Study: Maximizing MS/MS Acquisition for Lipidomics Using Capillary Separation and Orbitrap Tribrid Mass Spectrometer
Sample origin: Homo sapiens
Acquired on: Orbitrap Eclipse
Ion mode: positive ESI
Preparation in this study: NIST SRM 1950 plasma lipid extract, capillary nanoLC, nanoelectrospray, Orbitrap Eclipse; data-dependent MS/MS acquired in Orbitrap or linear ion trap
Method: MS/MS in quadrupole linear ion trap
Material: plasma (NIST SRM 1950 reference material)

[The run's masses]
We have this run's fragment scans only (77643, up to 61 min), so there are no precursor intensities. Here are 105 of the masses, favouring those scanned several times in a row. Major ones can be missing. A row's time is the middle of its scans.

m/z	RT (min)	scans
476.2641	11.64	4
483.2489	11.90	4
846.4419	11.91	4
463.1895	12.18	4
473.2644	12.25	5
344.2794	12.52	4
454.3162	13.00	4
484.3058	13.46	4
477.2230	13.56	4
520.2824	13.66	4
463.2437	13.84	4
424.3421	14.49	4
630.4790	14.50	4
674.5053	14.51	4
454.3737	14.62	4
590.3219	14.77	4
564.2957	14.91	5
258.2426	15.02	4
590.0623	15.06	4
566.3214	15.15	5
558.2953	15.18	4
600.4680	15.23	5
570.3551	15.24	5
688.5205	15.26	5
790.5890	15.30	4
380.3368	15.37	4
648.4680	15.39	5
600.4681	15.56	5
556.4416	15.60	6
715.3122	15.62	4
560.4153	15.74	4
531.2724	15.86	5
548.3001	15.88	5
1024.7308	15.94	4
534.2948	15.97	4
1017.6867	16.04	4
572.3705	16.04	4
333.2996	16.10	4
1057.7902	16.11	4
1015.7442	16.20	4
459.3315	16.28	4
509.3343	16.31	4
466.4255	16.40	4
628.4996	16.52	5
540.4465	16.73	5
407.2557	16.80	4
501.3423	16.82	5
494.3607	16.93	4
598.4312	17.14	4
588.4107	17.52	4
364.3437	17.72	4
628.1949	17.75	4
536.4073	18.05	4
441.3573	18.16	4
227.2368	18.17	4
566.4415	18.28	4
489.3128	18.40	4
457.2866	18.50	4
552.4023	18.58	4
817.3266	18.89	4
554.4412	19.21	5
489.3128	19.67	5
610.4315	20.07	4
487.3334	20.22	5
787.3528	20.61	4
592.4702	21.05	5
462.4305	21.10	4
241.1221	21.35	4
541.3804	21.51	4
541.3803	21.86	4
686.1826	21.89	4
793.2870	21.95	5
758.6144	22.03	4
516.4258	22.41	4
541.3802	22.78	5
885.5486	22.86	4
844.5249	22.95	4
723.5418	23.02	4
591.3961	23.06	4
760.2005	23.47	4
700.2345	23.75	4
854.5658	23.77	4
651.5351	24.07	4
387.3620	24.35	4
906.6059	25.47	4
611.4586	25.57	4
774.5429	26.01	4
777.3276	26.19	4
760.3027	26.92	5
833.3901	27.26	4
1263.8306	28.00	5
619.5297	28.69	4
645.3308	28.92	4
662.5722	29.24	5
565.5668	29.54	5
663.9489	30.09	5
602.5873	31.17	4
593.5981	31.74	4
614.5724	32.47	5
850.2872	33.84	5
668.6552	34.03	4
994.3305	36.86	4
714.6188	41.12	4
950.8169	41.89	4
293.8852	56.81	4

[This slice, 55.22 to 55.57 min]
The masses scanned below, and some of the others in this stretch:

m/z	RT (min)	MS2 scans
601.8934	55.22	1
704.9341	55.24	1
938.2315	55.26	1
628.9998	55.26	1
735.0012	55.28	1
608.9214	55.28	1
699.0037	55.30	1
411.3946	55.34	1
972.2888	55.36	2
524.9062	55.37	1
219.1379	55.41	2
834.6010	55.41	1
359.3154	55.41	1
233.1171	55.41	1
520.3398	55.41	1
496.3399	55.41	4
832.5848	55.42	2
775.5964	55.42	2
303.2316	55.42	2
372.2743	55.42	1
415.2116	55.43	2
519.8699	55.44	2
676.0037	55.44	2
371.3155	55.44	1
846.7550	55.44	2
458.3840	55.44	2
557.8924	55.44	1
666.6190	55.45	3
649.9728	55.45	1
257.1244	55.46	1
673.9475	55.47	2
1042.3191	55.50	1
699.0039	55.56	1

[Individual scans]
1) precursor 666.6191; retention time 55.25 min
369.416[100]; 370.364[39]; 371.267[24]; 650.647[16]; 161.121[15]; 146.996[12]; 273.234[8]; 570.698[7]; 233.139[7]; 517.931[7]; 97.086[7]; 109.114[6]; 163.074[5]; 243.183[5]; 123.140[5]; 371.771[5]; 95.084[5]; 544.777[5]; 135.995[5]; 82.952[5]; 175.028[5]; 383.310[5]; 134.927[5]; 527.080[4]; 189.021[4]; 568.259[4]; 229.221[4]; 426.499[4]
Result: Composition C45H80NO2+; not identified further. This scan alone may not settle the call. Some main peaks are unassigned, so the spectrum may be mixed.

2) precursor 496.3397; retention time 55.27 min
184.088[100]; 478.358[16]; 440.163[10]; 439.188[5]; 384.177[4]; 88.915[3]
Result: Composition C24H51NO7P+; not identified further. Estimated probability 0.98. Likely class: Glycerophospholipids. This scan alone may not settle the call.

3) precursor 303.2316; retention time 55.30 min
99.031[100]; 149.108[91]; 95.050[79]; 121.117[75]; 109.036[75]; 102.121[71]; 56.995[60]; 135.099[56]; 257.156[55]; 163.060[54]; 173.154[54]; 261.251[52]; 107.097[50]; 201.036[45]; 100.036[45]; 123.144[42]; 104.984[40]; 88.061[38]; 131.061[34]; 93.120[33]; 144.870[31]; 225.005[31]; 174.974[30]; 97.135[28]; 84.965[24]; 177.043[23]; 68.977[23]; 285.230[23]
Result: Ion formula probably C20H31O2+. Some main peaks are unassigned, so the spectrum may be mixed.

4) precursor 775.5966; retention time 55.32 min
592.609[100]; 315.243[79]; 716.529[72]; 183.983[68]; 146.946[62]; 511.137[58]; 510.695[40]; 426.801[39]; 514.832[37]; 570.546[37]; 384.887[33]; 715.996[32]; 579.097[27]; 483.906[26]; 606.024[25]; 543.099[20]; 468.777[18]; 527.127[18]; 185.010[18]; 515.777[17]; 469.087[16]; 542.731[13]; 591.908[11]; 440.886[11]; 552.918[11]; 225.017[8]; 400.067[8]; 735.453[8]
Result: Ion formula probably C42H84N2O8P+. Some main peaks are unassigned, so the spectrum may be mixed.

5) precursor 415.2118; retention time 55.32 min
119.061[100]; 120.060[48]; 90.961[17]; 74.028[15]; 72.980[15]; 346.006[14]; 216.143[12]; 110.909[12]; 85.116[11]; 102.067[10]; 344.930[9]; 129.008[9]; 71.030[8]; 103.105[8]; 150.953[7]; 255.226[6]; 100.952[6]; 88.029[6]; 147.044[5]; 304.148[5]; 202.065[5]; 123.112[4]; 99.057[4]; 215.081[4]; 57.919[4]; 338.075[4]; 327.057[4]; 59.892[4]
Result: Ion formula probably C24H31O6+. This scan alone may not settle the call. Some main peaks are unassigned, so the spectrum may be mixed.

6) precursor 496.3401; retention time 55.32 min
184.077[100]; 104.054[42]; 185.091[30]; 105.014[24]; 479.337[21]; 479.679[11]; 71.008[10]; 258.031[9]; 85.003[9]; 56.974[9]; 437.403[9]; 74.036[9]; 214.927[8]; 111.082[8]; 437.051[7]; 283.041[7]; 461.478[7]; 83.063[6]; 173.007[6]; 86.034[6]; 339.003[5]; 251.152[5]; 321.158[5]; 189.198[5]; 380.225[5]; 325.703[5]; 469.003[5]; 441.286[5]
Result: Ion formula probably C24H51NO7P+.

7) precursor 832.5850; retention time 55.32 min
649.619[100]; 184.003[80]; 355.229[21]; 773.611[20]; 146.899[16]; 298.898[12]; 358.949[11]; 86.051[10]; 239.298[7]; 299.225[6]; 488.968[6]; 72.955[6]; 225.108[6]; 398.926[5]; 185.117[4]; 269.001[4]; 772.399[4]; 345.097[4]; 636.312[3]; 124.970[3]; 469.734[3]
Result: Ion formula probably C48H83NO8P+.

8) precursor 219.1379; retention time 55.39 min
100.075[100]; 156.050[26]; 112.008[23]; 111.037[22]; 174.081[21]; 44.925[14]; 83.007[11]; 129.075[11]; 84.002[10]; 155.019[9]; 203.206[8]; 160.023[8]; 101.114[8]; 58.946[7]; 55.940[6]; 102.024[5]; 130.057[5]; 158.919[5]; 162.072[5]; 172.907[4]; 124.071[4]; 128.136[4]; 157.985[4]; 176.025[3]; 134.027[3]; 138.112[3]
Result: Ion formula probably C14H19O2+. This scan alone may not settle the call. Some main peaks are unassigned, so the spectrum may be mixed.

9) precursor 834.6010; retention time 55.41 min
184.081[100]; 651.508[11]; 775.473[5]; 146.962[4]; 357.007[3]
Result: Composition C48H85NO8P+; not identified further. This scan alone may not settle the call.

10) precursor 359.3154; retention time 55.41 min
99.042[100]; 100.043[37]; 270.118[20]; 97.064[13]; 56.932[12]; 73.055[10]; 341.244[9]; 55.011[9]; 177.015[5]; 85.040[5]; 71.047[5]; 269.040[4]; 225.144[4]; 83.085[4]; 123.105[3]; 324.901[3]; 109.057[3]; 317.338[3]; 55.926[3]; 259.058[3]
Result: Fragments: 97.064 C6H9O+, 83.085 C6H11+. Ion formula probably C21H43O4+. Some main peaks are unassigned, so the spectrum may be mixed.

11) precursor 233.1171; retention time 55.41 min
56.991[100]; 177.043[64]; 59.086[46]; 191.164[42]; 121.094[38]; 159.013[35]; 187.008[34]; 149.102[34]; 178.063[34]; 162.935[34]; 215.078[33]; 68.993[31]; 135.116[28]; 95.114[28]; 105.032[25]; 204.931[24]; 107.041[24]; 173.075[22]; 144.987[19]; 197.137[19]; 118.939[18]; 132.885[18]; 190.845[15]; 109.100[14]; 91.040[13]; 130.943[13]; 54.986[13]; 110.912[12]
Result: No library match. No formula scored well.

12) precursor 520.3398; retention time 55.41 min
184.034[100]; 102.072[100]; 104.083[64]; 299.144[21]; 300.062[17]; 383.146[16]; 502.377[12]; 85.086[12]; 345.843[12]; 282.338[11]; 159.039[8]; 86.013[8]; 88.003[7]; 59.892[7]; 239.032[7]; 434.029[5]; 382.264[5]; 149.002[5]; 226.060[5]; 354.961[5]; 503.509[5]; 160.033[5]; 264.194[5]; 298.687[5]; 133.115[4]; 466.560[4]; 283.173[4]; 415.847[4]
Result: Composition C26H51NO7P+; not identified further. This scan alone may not settle the call. Some main peaks are unassigned, so the spectrum may be mixed.

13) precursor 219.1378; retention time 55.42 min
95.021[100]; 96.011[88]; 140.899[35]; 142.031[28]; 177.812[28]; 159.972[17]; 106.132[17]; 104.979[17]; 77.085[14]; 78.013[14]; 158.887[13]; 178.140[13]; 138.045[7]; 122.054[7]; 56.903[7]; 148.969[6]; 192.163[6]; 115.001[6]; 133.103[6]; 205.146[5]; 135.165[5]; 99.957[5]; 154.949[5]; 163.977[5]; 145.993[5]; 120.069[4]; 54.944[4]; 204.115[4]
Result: Ion formula probably C14H19O2+. This scan alone may not settle the call. Some main peaks are unassigned, so the spectrum may be mixed.

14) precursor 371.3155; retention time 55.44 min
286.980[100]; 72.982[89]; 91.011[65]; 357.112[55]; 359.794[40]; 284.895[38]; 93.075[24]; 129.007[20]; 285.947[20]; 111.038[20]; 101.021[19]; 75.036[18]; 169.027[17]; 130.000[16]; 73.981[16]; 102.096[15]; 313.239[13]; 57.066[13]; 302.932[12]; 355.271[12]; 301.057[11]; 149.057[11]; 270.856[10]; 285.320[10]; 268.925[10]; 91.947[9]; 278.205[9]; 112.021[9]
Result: Ion formula probably C22H43O4+. Some main peaks are unassigned, so the spectrum may be mixed.

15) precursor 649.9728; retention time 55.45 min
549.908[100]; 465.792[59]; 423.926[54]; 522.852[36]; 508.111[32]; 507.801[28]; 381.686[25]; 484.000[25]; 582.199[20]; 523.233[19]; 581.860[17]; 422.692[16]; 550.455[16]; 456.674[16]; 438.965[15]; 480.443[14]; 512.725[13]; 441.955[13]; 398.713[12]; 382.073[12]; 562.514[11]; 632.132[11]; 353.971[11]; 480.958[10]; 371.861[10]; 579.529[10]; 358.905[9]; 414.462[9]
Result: Likely inorganic or metal-containing ion. Estimated probability 0.65.

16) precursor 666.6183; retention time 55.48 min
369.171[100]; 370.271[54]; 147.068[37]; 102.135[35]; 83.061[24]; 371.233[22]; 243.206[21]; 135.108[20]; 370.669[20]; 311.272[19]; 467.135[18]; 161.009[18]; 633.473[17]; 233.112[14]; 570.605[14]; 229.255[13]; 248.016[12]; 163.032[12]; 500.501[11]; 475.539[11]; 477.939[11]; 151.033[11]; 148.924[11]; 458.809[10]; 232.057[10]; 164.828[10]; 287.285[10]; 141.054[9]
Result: Composition C45H80NO2+; not identified further. This scan alone may not settle the call. Some main peaks are unassigned, so the spectrum may be mixed.

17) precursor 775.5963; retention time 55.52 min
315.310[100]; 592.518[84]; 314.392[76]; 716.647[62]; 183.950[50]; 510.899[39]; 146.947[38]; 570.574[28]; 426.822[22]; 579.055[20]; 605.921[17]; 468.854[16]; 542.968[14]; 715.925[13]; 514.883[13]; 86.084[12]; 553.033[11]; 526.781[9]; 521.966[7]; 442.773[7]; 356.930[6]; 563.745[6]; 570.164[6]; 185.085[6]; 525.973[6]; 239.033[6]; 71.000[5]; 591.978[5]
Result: Ion formula probably C42H84N2O8P+.

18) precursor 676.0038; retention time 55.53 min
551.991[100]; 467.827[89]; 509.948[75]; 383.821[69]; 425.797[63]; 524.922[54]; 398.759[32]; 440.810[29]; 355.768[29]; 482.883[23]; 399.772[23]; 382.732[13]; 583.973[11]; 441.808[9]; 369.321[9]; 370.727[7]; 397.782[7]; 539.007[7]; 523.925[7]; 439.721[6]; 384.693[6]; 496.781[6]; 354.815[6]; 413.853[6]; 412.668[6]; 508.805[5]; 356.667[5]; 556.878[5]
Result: Likely inorganic or metal-containing ion. Estimated probability 0.65.

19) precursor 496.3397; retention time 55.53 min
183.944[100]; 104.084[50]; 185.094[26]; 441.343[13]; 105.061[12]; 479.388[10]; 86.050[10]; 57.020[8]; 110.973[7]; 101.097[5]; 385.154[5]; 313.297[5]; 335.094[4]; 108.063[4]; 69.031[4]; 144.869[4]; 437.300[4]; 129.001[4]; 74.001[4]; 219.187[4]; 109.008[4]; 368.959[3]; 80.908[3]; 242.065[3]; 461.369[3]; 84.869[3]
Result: Ion formula probably C24H51NO7P+. Some main peaks are unassigned, so the spectrum may be mixed.

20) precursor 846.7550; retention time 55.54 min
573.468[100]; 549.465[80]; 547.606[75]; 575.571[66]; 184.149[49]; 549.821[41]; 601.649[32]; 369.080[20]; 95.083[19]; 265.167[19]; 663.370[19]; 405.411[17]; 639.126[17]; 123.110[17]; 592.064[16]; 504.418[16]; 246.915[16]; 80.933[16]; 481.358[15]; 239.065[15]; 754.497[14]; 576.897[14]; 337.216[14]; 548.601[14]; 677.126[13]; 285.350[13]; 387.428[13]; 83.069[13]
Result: Ion formula probably C53H100NO6+. Some main peaks are unassigned, so the spectrum may be mixed.

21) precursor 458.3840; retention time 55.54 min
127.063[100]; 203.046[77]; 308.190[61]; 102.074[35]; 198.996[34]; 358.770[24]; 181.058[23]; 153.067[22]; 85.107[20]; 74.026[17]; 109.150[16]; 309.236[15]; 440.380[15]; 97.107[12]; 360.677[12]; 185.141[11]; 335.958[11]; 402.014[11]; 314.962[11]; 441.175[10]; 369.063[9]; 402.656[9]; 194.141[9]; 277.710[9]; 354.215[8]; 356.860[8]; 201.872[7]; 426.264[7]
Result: Ion formula probably C26H52NO5+. Some main peaks are unassigned, so the spectrum may be mixed.

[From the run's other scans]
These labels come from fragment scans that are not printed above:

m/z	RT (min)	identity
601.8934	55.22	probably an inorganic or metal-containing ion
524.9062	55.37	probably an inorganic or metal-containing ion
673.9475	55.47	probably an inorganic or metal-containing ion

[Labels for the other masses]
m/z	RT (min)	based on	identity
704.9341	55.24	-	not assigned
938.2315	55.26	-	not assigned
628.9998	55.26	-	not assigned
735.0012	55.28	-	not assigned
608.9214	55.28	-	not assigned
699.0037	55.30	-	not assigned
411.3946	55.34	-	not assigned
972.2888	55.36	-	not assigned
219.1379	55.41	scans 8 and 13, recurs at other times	tentatively C14H19O2+ (the spectrum may be mixed) (perhaps background, or a peak's tail)
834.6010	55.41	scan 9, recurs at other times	probably C48H85NO8P+ (perhaps background, or a peak's tail)
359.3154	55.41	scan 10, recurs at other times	tentatively C21H43O4+ (the spectrum may be mixed) (perhaps background, or a peak's tail)
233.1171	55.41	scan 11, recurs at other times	not assigned (perhaps background, or a peak's tail)
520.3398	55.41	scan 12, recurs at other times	probably C26H51NO7P+ (the spectrum may be mixed) (perhaps background, or a peak's tail)
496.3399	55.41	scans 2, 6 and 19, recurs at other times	probably C24H51NO7P+ (perhaps background, or a peak's tail)
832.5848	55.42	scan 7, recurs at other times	tentatively C48H83NO8P+ (perhaps background, or a peak's tail)
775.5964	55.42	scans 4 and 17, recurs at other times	tentatively C42H84N2O8P+ (the spectrum may be mixed) (perhaps background, or a peak's tail)
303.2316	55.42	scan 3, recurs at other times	tentatively C20H31O2+ (the spectrum may be mixed) (perhaps background, or a peak's tail)
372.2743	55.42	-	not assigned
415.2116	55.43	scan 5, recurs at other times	tentatively C24H31O6+ (the spectrum may be mixed) (perhaps background, or a peak's tail)
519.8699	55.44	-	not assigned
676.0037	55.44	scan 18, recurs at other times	probably an inorganic or metal-containing ion (perhaps background, or a peak's tail)
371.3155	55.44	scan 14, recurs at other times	tentatively C22H43O4+ (the spectrum may be mixed) (perhaps background, or a peak's tail)
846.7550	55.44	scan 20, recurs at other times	tentatively C53H100NO6+ (the spectrum may be mixed) (perhaps background, or a peak's tail)
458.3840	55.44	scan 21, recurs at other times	tentatively C26H52NO5+ (the spectrum may be mixed) (perhaps background, or a peak's tail)
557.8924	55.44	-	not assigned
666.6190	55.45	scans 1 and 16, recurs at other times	probably C45H80NO2+ (the spectrum may be mixed) (perhaps background, or a peak's tail)
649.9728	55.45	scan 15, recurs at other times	probably an inorganic or metal-containing ion (perhaps background, or a peak's tail)
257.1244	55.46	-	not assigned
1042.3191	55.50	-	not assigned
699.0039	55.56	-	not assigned